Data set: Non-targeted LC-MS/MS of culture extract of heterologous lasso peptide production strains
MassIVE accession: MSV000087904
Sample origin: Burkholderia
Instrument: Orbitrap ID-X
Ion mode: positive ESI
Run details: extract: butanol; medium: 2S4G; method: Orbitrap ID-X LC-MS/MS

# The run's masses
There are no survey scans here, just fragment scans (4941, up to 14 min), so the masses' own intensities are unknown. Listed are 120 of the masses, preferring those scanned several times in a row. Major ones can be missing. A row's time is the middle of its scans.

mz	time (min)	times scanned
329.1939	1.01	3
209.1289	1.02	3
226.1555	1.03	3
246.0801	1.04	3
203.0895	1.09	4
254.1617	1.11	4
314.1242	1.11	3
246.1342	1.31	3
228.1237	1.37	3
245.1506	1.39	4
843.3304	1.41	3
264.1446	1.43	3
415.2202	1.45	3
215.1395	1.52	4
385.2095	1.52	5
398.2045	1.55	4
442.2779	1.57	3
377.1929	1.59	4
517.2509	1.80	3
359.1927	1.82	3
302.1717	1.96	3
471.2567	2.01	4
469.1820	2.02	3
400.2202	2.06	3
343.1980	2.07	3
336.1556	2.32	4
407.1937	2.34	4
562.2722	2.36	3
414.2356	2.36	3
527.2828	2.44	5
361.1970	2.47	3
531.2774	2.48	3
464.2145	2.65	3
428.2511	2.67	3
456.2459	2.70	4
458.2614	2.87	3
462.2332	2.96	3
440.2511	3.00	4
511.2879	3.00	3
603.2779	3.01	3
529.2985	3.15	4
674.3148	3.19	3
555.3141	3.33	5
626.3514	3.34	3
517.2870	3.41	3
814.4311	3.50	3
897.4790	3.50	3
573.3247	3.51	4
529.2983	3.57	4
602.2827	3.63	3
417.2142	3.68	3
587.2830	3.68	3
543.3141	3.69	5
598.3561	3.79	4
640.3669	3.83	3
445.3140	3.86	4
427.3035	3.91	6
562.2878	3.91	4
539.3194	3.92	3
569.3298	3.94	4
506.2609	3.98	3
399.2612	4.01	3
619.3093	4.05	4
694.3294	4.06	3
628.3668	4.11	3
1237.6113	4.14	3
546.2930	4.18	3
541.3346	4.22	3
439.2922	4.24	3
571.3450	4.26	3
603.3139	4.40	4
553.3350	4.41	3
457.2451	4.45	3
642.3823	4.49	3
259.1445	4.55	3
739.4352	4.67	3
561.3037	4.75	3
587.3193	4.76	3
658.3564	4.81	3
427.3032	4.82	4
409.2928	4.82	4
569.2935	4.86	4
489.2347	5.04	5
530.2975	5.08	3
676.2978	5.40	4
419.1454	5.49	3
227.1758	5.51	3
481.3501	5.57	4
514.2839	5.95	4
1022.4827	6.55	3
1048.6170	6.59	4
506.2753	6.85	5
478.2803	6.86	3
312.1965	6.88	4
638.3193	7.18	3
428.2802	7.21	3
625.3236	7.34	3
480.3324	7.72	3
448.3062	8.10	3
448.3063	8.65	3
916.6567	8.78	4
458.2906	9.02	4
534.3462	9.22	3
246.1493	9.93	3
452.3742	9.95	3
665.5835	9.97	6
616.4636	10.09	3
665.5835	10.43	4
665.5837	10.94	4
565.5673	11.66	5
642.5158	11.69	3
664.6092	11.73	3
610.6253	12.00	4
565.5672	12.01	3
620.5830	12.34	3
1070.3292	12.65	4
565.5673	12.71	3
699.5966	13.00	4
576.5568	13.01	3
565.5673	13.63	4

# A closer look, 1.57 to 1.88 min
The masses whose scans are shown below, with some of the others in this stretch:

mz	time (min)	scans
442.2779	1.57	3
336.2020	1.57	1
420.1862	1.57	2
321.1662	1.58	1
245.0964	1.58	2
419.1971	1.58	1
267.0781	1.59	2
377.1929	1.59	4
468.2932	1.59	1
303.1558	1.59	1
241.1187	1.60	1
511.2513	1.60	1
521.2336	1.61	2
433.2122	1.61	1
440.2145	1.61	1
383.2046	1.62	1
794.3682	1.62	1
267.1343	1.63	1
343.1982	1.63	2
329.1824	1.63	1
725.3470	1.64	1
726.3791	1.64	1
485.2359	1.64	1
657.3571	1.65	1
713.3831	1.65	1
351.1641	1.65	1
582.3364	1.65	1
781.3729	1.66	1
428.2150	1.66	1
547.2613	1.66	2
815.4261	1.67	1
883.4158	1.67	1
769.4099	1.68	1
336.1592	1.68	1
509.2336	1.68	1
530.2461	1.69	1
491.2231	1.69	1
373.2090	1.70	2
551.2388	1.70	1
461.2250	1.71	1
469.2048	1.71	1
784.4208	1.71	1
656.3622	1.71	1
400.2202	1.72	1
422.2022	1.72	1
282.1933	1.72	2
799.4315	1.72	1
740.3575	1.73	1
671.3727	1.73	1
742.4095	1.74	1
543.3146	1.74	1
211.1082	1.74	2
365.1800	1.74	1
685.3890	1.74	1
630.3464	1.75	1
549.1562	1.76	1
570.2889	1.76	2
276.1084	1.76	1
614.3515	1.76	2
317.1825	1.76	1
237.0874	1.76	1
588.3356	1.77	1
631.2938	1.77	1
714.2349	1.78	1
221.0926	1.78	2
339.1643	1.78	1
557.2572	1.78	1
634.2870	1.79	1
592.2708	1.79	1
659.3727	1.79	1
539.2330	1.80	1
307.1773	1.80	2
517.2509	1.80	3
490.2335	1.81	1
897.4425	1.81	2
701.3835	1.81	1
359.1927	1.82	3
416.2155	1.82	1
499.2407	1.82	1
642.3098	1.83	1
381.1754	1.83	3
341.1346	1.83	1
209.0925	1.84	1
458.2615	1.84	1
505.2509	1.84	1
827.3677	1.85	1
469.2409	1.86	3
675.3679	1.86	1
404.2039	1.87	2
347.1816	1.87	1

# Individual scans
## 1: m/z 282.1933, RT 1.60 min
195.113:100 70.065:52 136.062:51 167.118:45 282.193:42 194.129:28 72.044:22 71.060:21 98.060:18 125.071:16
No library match. Formula candidates: C13H24N5O2+ 0.77. The first would be C13H23N5O2 as [M+H]+. If C13H24N5O2+: peaks explained: 195.113 C10H15N2O2+, 194.129 C10H16N3O+, 167.118 C9H15N2O+, 136.062 C5H6N5+, 125.071 C6H9N2O+, 98.060 C5H8NO+, 72.044 C3H6NO+, 71.060 C3H7N2+, 70.065 C4H8N+.

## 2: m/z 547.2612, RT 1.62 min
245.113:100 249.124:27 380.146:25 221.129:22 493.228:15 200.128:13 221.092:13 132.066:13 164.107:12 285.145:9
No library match. Formula candidates: C23H39N4O11+ 0.37. Losses from the precursor: 3 H2O to 493.228. Fragments with one fitting formula: 164.107 C10H14NO+, 132.066 C5H10NO3+.

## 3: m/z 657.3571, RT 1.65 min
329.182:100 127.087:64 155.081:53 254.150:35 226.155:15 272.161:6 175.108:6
C28H49N8O10+; most likely C14H24N4O5 as [2M+H]+. No structure assigned. This ion alone may not settle the call.
Peaks:
- 127.087 = C6H11N2O+
- 155.081 = C7H11N2O2+
- 175.108 = C7H15N2O3+
- 226.155 = C11H20N3O2+
- 254.150 = C12H20N3O3+
- 272.161 = C12H22N3O4+

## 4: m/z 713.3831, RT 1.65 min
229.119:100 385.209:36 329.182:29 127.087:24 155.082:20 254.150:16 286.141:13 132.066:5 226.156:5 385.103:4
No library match. Formula: undetermined. Fragments with one fitting formula: 155.082 C7H11N2O2+, 127.087 C6H11N2O+.

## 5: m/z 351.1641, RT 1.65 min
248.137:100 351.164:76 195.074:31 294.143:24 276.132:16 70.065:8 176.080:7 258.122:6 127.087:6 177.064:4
Comes out with scan 3, and the two masses fit one molecule, C14H24N4O5, as [2M+H]+ there and [M+Na]+ here. So this ion is probably C14H24N4NaO5+.
Ranked candidates for C14H24N4O5 [M+Na]+:
- CC(C)C(NC(=O)C1CCCN1C(=O)CN)C(=O)NCC(=O)O (in silico): 0.19
- CC(C)C(NC(=O)CNC(=O)C1CCCN1)C(=O)NCC(=O)O (in silico): 0.04
- not listed: 0.77
Peaks:
- 70.065 = C4H8N+
- 127.087 = C6H11N2O+
- 176.080 = C7H11N3NaO+
- 195.074 = C7H12N2NaO3+
- 248.137 = C11H19N3NaO2+
- 258.122 = C12H17N3NaO2+
- 276.132 = C12H19N3NaO3+
- 294.143 = C12H21N3NaO4+
- 351.164 = precursor

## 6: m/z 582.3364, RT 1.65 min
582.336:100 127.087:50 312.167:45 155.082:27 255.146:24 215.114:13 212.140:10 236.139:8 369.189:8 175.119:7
C25H44N9O7+; most likely C25H43N9O7 as [M+H]+. No structure assigned.
Peaks:
- 127.087 = C6H11N2O+
- 155.082 = C7H11N2O2+
- 175.119 = C6H15N4O2+
- 212.140 = C10H18N3O2+
- 215.114 = C8H15N4O3+
- 236.139 = C12H18N3O2+
- 255.146 = C11H19N4O3+
- 369.189 = C15H25N6O5+
- 582.336 = precursor

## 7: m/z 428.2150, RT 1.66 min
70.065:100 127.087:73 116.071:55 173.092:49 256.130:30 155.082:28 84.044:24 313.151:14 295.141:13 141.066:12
C18H30N5O7+; most likely C18H29N5O7 as [M+H]+. No structure assigned.
Ranked candidates for C18H29N5O7 [M+H]+:
- CC(O)C(NC(=O)C1CCCN1C(=O)CN)C(=O)NCC(=O)N1CCCC1C(=O)O (in silico): 0.18
- not listed: 0.82
Peaks:
- 70.065 = C4H8N+
- 84.044 = C4H6NO+
- 116.071 = C5H10NO2+
- 127.087 = C6H11N2O+
- 141.066 = C6H9N2O2+
- 155.082 = C7H11N2O2+
- 173.092 = C7H13N2O3+
- 256.130 = C11H18N3O4+
- 295.141 = C13H19N4O4+
- 313.151 = C13H21N4O5+

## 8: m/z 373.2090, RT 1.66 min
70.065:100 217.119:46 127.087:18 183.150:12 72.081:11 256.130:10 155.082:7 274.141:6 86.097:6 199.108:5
C16H29N4O6+; most likely C16H28N4O6 as [M+H]+. No structure assigned.
Ranked candidates for C16H28N4O6 [M+H]+:
- CC(C)C(N)C(=O)NCC(=O)N1CCCC1C(=O)NC(C(=O)O)C(C)O (in silico): 0.16
- not listed: 0.84
Peaks:
- 70.065 = C4H8N+
- 72.081 = C4H10N+
- 86.097 = C5H12N+
- 127.087 = C6H11N2O+
- 155.082 = C7H11N2O2+
- 183.150 = C10H19N2O+
- 199.108 = C9H15N2O3+
- 217.119 = C9H17N2O4+
- 256.130 = C11H18N3O4+
- 274.141 = C11H20N3O5+

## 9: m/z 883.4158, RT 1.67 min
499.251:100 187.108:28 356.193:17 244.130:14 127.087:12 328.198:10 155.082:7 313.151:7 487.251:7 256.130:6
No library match. Formula: undetermined. Fragments with one fitting formula: 155.082 C7H11N2O2+, 127.087 C6H11N2O+.

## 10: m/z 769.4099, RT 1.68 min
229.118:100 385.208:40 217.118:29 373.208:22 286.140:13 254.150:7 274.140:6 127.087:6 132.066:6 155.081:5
C34H57N8O12+; most likely C17H28N4O6 as [2M+H]+. No structure assigned. This ion alone may not settle the call.
Peaks:
- 127.087 = C6H11N2O+
- 132.066 = C5H10NO3+
- 155.081 = C7H11N2O2+
- 217.118 = C9H17N2O4+
- 229.118 = C10H17N2O4+
- 254.150 = C12H20N3O3+
- 274.140 = C11H20N3O5+
- 286.140 = C12H20N3O5+

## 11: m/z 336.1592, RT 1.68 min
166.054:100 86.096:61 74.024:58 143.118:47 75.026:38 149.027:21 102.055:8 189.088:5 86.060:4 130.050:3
C13H26N3O5S+; most likely C13H25N3O5S as [M+H]+. No structure assigned. Class: Polypeptides.
Ranked candidates for C13H25N3O5S [M+H]+:
- CC(C)CC(NC(=O)CN)C(=O)NC(CCS(C)=O)C(=O)O (in silico): 0.05
- CCC(C)C(NC(=O)CN)C(=O)NC(CCS(C)=O)C(=O)O (in silico): 0.05
- not listed: 0.90
Peaks:
- 74.024 = C2H4NO2+
- 75.026 = C3H7S+
- 86.096 = C5H12N+
- 102.055 = C4H8NO2+
- 143.118 = C7H15N2O+
- 149.027 = C5H9O3S+
- 166.054 = C5H12NO3S+
- 189.088 = C7H13N2O4+

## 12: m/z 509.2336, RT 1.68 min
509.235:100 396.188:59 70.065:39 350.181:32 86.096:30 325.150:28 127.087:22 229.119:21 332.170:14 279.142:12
C20H34N6NaO8+; most likely C20H34N6O8 as [M+Na]+. No structure assigned. This ion alone may not settle the call.
Peaks:
- 70.065 = C4H8N+
- 86.096 = C5H12N+
- 127.087 = C6H11N2O+
- 279.142 = C8H19N6O5+
- 396.188 = C17H26N5O6+
- 509.235 = precursor

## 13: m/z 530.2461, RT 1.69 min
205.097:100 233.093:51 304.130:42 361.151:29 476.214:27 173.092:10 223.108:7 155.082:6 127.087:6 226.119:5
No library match. Formula candidates: C22H36N5O10+ 0.10. Losses from the precursor: 3 H2O to 476.214. Fragments with one fitting formula: 173.092 C7H13N2O3+, 155.082 C7H11N2O2+, 127.087 C6H11N2O+.

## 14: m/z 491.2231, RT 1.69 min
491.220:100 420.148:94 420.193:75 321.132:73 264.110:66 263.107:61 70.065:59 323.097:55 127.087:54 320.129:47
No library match. Formula: undetermined. Fragments with one fitting formula: 127.087 C6H11N2O+, 70.065 C4H8N+. Possible markers: 70.065 (proline immonium).

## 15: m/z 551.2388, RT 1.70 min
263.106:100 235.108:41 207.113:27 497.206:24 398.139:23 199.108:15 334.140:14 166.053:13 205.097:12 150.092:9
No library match. Formula: undetermined. Losses from the precursor: 3 H2O to 497.206. Fragments with one fitting formula: 150.092 C9H12NO+.

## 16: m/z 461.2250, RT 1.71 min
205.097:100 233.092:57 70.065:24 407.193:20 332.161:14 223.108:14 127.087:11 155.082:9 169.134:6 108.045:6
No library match. Formula: undetermined. Losses from the precursor: 3 H2O to 407.193. Fragments with one fitting formula: 169.134 C9H17N2O+, 155.082 C7H11N2O2+, 127.087 C6H11N2O+, 108.045 C6H6NO+, 70.065 C4H8N+. Possible markers: 70.065 (proline immonium).

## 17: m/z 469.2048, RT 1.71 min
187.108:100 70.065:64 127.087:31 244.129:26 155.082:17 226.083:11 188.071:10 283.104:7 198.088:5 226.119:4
Tentative composition C19H29N6O8+.
Peaks:
- 70.065 = C4H8N+
- 127.087 = C6H11N2O+
- 155.082 = C7H11N2O2+
- 187.108 = C8H15N2O3+
- 188.071 = C11H10NO2+
- 198.088 = C8H12N3O3+
- 226.083 = C9H12N3O4+
- 226.119 = C10H16N3O3+
- 244.129 = C10H18N3O4+
- 283.104 = C11H15N4O5+

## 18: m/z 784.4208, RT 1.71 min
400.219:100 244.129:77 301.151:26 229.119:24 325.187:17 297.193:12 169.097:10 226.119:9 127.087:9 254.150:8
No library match. Formula: undetermined. Fragments with one fitting formula: 169.097 C8H13N2O2+, 127.087 C6H11N2O+.

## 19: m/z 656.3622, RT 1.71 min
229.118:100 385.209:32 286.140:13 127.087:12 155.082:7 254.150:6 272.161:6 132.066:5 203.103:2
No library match. Formula: undetermined. Fragments with one fitting formula: 155.082 C7H11N2O2+, 132.066 C5H10NO3+, 127.087 C6H11N2O+.

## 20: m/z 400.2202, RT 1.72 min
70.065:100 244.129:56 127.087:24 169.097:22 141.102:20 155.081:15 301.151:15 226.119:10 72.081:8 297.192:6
C17H30N5O6+; most likely C17H29N5O6 as [M+H]+. No structure assigned.
Ranked candidates for C17H29N5O6 [M+H]+:
- CC(NC(=O)C1CCCN1C(=O)CNC(=O)C(N)C(C)C)C(=O)NCC(=O)O (in silico): 0.20
- not listed: 0.80
Peaks:
- 70.065 = C4H8N+
- 72.081 = C4H10N+
- 127.087 = C6H11N2O+
- 141.102 = C7H13N2O+
- 155.081 = C7H11N2O2+
- 169.097 = C8H13N2O2+
- 226.119 = C10H16N3O3+
- 244.129 = C10H18N3O4+
- 297.192 = C14H25N4O3+
- 301.151 = C12H21N4O5+

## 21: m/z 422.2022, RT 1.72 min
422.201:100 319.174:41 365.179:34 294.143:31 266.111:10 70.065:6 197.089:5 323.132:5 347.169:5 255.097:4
Appears at about the same time as scan 20, and the two masses fit one molecule, C17H29N5O6, as [M+H]+ there and [M+Na]+ here. So this ion is probably C17H29N5NaO6+.
Ranked candidates for C17H29N5O6 [M+Na]+:
- CC(NC(=O)C1CCCN1C(=O)CNC(=O)C(N)C(C)C)C(=O)NCC(=O)O (in silico): 0.21
- not listed: 0.79
Peaks:
- 70.065 = C4H8N+
- 197.089 = C7H14N2NaO3+
- 255.097 = C11H15N2O5+
- 266.111 = C10H17N3NaO4+
- 294.143 = C12H21N3NaO4+
- 319.174 = C14H24N4NaO3+
- 323.132 = C12H20N4NaO5+
- 347.169 = C15H24N4NaO4+
- 365.179 = C15H26N4NaO5+
- 422.201 = precursor

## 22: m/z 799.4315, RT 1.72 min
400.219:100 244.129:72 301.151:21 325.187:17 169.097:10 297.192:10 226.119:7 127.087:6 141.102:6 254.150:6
Appears at about the same time as scan 20, and together they fit one molecule, C17H29N5O6, as [M+H]+ there and [2M+H]+ here. The ion is then C34H59N10O12+.
Peaks:
- 127.087 = C6H11N2O+
- 141.102 = C7H13N2O+
- 169.097 = C8H13N2O2+
- 226.119 = C10H16N3O3+
- 244.129 = C10H18N3O4+
- 254.150 = C12H20N3O3+
- 297.192 = C14H25N4O3+

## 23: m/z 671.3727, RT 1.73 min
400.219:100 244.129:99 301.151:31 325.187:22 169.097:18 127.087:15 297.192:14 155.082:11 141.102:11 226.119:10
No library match. Formula candidates: C29H51N8O10+ 0.10. Fragments with one fitting formula: 169.097 C8H13N2O2+, 155.082 C7H11N2O2+, 141.102 C7H13N2O+, 127.087 C6H11N2O+.

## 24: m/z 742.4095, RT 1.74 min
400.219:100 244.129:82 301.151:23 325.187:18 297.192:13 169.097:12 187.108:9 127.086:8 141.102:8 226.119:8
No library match. Formula candidates: C31H60N5O15+ 0.15. Fragments with one fitting formula: 169.097 C8H13N2O2+, 141.102 C7H13N2O+, 127.086 C6H11N2O+.

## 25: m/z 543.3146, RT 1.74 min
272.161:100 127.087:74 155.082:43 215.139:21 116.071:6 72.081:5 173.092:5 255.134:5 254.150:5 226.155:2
Composition C24H43N6O8+; not identified further.
Peaks:
- 72.081 = C4H10N+
- 116.071 = C5H10NO2+
- 127.087 = C6H11N2O+
- 155.082 = C7H11N2O2+
- 173.092 = C7H13N2O3+
- 215.139 = C10H19N2O3+
- 254.150 = C12H20N3O3+
- 255.134 = C12H19N2O4+
- 272.161 = C12H22N3O4+

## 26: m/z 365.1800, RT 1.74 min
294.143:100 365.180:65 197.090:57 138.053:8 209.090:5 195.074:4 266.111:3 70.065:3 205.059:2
C15H26N4NaO5+; most likely C15H26N4O5 as [M+Na]+. No structure assigned.
Ranked candidates for C15H26N4O5 [M+Na]+:
- CC(NC(=O)C1CCCN1C(=O)CNC(=O)C(N)C(C)C)C(=O)O (in silico): 0.22
- not listed: 0.78
Peaks:
- 138.053 = C5H9NNaO2+
- 197.090 = C7H14N2NaO3+
- 209.090 = C8H14N2NaO3+
- 294.143 = C12H21N3NaO4+
- 365.180 = precursor

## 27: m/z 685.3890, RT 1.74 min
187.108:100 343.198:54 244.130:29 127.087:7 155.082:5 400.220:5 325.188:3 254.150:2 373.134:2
Appears at about the same time as scan 26, and together they fit one molecule, C15H26N4O5, as [M+Na]+ there and [2M+H]+ here. That would make the ion C30H53N8O10+.
Peaks:
- 127.087 = C6H11N2O+
- 155.082 = C7H11N2O2+
- 187.108 = C8H15N2O3+
- 244.130 = C10H18N3O4+
- 400.220 = C17H30N5O6+

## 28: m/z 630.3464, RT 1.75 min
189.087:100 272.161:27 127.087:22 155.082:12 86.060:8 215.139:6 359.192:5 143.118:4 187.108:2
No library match. Formula: undetermined. Fragments with one fitting formula: 155.082 C7H11N2O2+, 127.087 C6H11N2O+, 86.060 C4H8NO+.

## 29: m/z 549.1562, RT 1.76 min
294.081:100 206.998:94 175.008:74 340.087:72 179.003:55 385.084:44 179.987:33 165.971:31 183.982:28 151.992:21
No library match. Formula: undetermined.

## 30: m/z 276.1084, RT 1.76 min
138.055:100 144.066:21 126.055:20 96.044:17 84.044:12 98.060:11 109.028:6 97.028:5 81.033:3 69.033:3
Composition C11H18NO7+; not identified further. Class: Organooxygen compounds.
Peaks:
- 84.044 = C4H6NO+
- 96.044 = C5H6NO+
- 97.028 = C5H5O2+
- 98.060 = C5H8NO+
- 109.028 = C6H5O2+
- 126.055 = C6H8NO2+
- 138.055 = C7H8NO2+
- 144.066 = C6H10NO3+

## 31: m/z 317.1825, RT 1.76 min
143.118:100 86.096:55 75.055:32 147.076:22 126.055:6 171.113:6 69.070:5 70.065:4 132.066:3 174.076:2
C13H25N4O5+; most likely C13H24N4O5 as [M+H]+. No structure assigned.
Peaks:
- 69.070 = C5H9+
- 70.065 = C4H8N+
- 75.055 = C2H7N2O+
- 86.096 = C5H12N+
- 126.055 = C6H8NO2+
- 143.118 = C7H15N2O+
- 147.076 = C5H11N2O3+
- 171.113 = C8H15N2O2+

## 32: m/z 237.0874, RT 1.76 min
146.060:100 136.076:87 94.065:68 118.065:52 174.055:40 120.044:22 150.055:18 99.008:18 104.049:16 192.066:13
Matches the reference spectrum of Formylkynurenine. Formula C11H12N2O4, ion [M+H]+, structure NC(CC(=O)c1ccccc1NC=O)C(=O)O. A positional isomer or stereoisomer could give the same spectrum.
Peaks:
- 94.065 = C6H8N+
- 99.008 = C4H3O3+
- 104.049 = C7H6N+
- 118.065 = C8H8N+
- 120.044 = C7H6NO+ (piece *c1ccccc1NC=O)
- 136.076 = C8H10NO+
- 146.060 = C9H8NO+
- 150.055 = C8H8NO2+ (piece *C(=O)c1ccccc1NC=O)
- 174.055 = C10H8NO2+
- 192.066 = C10H10NO3+

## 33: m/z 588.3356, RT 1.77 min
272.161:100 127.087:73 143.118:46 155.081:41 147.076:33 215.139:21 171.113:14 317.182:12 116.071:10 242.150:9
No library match. Formula: undetermined. Fragments with one fitting formula: 171.113 C8H15N2O2+, 155.081 C7H11N2O2+, 147.076 C5H11N2O3+, 143.118 C7H15N2O+, 127.087 C6H11N2O+, 116.071 C5H10NO2+.

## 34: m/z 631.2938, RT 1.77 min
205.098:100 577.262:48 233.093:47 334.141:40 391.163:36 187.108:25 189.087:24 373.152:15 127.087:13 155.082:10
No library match. Formula: undetermined. Losses from the precursor: 3 H2O to 577.262. Fragments with one fitting formula: 155.082 C7H11N2O2+, 127.087 C6H11N2O+.

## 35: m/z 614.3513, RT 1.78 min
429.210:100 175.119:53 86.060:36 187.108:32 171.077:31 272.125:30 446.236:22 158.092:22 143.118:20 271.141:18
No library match. Formula: undetermined. Fragments with one fitting formula: 171.077 C7H11N2O3+, 158.092 C6H12N3O2+, 143.118 C7H15N2O+, 86.060 C4H8NO+.

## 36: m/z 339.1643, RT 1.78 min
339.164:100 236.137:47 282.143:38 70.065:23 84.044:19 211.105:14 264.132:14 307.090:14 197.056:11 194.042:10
Appears at about the same time as scan 31, and the two masses fit one molecule, C13H24N4O5, as [M+H]+ there and [M+Na]+ here. The ion is then C13H24N4NaO5+.
Peaks:
- 70.065 = C4H8N+
- 84.044 = C4H6NO+
- 194.042 = C7H9NNaO4+
- 197.056 = C8H9N2O4+
- 211.105 = C8H16N2NaO3+
- 236.137 = C10H19N3NaO2+
- 264.132 = C11H19N3NaO3+
- 282.143 = C11H21N3NaO4+
- 339.164 = precursor

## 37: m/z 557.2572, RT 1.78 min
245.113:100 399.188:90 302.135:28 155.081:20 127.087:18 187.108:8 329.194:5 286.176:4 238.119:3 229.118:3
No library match. Formula candidates: C23H37N6O10+ 0.47. Fragments with one fitting formula: 155.081 C7H11N2O2+, 127.087 C6H11N2O+.

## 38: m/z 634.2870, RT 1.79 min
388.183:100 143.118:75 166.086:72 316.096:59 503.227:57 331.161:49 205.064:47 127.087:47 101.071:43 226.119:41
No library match. Formula: undetermined. Fragments with one fitting formula: 143.118 C7H15N2O+, 127.087 C6H11N2O+, 101.071 C4H9N2O+.

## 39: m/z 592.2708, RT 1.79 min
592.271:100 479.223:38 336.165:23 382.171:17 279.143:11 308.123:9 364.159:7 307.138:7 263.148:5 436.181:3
C24H39N7NaO9+; most likely C24H39N7O9 as [M+Na]+. No structure assigned. Class: Polypeptides. This ion alone may not settle the call.
Peaks:
- 263.148 = C11H20N4NaO2+
- 382.171 = C14H25N5NaO6+
- 436.181 = C17H27N5NaO7+
- 479.223 = C19H32N6NaO7+
- 592.271 = precursor

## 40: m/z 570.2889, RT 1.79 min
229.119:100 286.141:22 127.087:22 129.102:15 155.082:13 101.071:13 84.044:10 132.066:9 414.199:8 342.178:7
Elutes with scan 39, and the two masses fit one molecule, C24H39N7O9, as [M+Na]+ there and [M+H]+ here. That would make the ion C24H40N7O9+.
Peaks:
- 84.044 = C4H6NO+
- 101.071 = C4H9N2O+
- 127.087 = C6H11N2O+
- 129.102 = C6H13N2O+
- 132.066 = C5H10NO3+
- 155.082 = C7H11N2O2+
- 229.119 = C10H17N2O4+
- 342.178 = C14H24N5O5+
- 414.199 = C17H28N5O7+

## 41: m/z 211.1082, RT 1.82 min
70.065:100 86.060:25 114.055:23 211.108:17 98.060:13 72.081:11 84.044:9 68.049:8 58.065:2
Composition C10H15N2O3+; not identified further. Class: Carboxylic acids and derivatives.
Peaks:
- 68.049 = C4H6N+
- 70.065 = C4H8N+
- 72.081 = C4H10N+
- 84.044 = C4H6NO+
- 86.060 = C4H8NO+
- 98.060 = C5H8NO+
- 114.055 = C5H8NO2+
- 211.108 = precursor

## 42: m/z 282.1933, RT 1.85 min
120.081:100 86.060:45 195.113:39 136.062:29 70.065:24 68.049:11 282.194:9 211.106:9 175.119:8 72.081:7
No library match. Formula candidates: C13H24N5O2+ 0.09. Fragments with one fitting formula: 136.062 C5H6N5+, 120.081 C8H10N+, 72.081 C4H10N+, 70.065 C4H8N+, 68.049 C4H6N+. Possible markers: 136.062 (protonated adenine), 120.081 (phenylalanine immonium), 70.065 (proline immonium).

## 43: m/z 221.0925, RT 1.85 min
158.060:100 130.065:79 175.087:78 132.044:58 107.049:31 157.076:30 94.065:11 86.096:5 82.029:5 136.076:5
C11H13N2O3+; most likely C11H12N2O3 as [M+H]+. No structure assigned.
Ranked candidates for C11H12N2O3 [M+H]+:
- Oxindolylalanine, NC(CC1C(=O)Nc2ccccc21)C(=O)O: 0.29
- O=C(O)C1CC2c3ccccc3NOC2N1: 0.07
- O=C(O)C1CC2(O)c3ccccc3NC2N1: 0.04
- O=C(O)C1NC2Nc3ccccc3C2C1O: 0.04
- not listed: 0.56
Peaks:
- 82.029 = C4H4NO+
- 94.065 = C6H8N+
- 107.049 = C7H7O+
- 130.065 = C9H8N+
- 132.044 = C8H6NO+
- 136.076 = C8H10NO+
- 157.076 = C10H9N2+
- 158.060 = C10H8NO+
- 175.087 = C10H11N2O+

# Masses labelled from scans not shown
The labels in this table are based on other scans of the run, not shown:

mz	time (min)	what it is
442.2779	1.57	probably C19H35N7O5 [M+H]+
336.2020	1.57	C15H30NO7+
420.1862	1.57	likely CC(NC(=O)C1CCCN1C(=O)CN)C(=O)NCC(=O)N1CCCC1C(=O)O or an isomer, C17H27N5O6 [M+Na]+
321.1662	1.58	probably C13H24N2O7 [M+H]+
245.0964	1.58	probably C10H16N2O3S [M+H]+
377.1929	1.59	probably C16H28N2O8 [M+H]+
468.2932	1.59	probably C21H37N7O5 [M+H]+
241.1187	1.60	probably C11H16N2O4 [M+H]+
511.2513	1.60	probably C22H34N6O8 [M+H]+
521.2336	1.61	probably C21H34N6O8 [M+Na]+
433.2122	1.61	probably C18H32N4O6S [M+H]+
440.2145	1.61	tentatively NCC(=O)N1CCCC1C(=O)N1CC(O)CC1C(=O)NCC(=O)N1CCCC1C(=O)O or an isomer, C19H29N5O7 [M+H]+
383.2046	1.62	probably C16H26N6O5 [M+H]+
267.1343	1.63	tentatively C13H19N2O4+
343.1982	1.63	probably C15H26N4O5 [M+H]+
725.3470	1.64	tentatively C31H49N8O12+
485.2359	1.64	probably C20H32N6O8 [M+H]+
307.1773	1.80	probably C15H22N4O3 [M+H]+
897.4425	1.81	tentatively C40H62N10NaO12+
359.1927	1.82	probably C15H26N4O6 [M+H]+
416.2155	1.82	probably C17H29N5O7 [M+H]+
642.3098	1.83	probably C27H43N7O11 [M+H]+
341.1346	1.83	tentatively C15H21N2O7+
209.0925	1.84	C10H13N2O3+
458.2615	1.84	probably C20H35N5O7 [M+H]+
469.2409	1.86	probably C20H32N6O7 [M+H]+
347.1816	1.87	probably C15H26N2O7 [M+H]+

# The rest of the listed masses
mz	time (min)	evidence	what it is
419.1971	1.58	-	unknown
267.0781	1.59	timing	probably [M+Na]+ of the molecule that gives 245.0964 (C10H16N2O3S)
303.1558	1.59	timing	probably [M+H-H2O]+ of the molecule that gives 321.1662 (C13H24N2O7)
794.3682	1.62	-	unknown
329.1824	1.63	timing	probably [M+H]+ of the molecule that gives 351.1641 (C14H24N4O5)
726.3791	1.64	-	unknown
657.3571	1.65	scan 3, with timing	probably [2M+H]+ of the molecule that gives 351.1641 (C14H24N4O5)
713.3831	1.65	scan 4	unknown
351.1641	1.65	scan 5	probably C14H24N4O5 [M+Na]+
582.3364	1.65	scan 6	probably C25H43N9O7 [M+H]+
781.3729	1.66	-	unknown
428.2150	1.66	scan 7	probably C18H29N5O7 [M+H]+
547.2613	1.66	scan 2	unknown
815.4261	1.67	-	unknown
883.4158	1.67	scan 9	unknown
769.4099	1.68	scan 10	probably C17H28N4O6 [2M+H]+
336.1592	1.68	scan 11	probably C13H25N3O5S [M+H]+
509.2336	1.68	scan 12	probably C20H34N6O8 [M+Na]+
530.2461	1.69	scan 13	unknown
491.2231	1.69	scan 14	unknown
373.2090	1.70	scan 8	probably C16H28N4O6 [M+H]+
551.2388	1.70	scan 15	unknown
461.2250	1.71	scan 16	unknown
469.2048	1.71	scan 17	tentatively C19H29N6O8+
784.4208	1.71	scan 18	unknown
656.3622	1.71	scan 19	unknown
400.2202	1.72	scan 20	probably C17H29N5O6 [M+H]+
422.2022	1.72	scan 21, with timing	probably [M+Na]+ of the molecule that gives 400.2202 (C17H29N5O6)
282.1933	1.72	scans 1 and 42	unknown
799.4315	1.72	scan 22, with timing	probably [2M+H]+ of the molecule that gives 400.2202 (C17H29N5O6)
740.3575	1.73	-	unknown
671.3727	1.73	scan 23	unknown
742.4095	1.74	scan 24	unknown
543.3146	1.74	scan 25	C24H43N6O8+
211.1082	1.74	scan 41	C10H15N2O3+
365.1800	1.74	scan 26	probably C15H26N4O5 [M+Na]+
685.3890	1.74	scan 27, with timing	probably [2M+H]+ of the molecule that gives 365.1800 (C15H26N4O5)
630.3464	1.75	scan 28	unknown
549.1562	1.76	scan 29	unknown
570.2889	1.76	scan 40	probably C24H39N7O9 [M+H]+
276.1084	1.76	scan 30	C11H18NO7+
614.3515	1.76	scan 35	unknown
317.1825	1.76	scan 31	probably C13H24N4O5 [M+H]+
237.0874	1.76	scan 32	putatively Formylkynurenine, C11H12N2O4 [M+H]+
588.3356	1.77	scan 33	unknown
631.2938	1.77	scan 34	unknown
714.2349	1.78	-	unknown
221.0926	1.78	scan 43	probably C11H12N2O3 [M+H]+
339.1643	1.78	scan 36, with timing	probably [M+Na]+ of the molecule that gives 317.1825 (C13H24N4O5)
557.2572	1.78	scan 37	unknown
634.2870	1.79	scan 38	unknown
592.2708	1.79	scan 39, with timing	probably [M+Na]+ of the molecule that gives 570.2889 (C24H39N7O9)
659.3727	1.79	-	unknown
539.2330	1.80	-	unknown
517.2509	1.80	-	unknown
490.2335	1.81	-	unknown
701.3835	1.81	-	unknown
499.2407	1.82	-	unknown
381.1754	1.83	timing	probably [M+Na]+ of the molecule that gives 359.1927 (C15H26N4O6)
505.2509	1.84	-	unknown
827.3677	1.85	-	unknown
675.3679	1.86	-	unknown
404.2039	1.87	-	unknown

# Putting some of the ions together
- At 1.58 min, 2 masses probably come from one molecule, C13H24N2O7: 321.1662 [M+H]+ and 303.1558 [M+H-H2O]+.
- At 1.58 min, 2 masses probably come from one molecule, C10H16N2O3S: 245.0964 [M+H]+ and 267.0781 [M+Na]+.
- At 1.65 min, 3 masses probably come from one molecule, C14H24N4O5: 351.1641 [M+Na]+, 329.1824 [M+H]+ and 657.3571 [2M+H]+.
- At 1.72 min, 3 masses probably come from one molecule, C17H29N5O6: 400.2202 [M+H]+, 422.2022 [M+Na]+ and 799.4315 [2M+H]+.
- At 1.74 min, 2 masses probably come from one molecule, C15H26N4O5: 365.1800 [M+Na]+ and 685.3890 [2M+H]+.
- At 1.76 min, 2 masses probably come from one molecule, C24H39N7O9: 570.2889 [M+H]+ and 592.2708 [M+Na]+.
- At 1.76 min, 2 masses probably come from one molecule, C13H24N4O5: 317.1825 [M+H]+ and 339.1643 [M+Na]+.
- At 1.82 min, 2 masses probably come from one molecule, C15H26N4O6: 359.1927 [M+H]+ and 381.1754 [M+Na]+.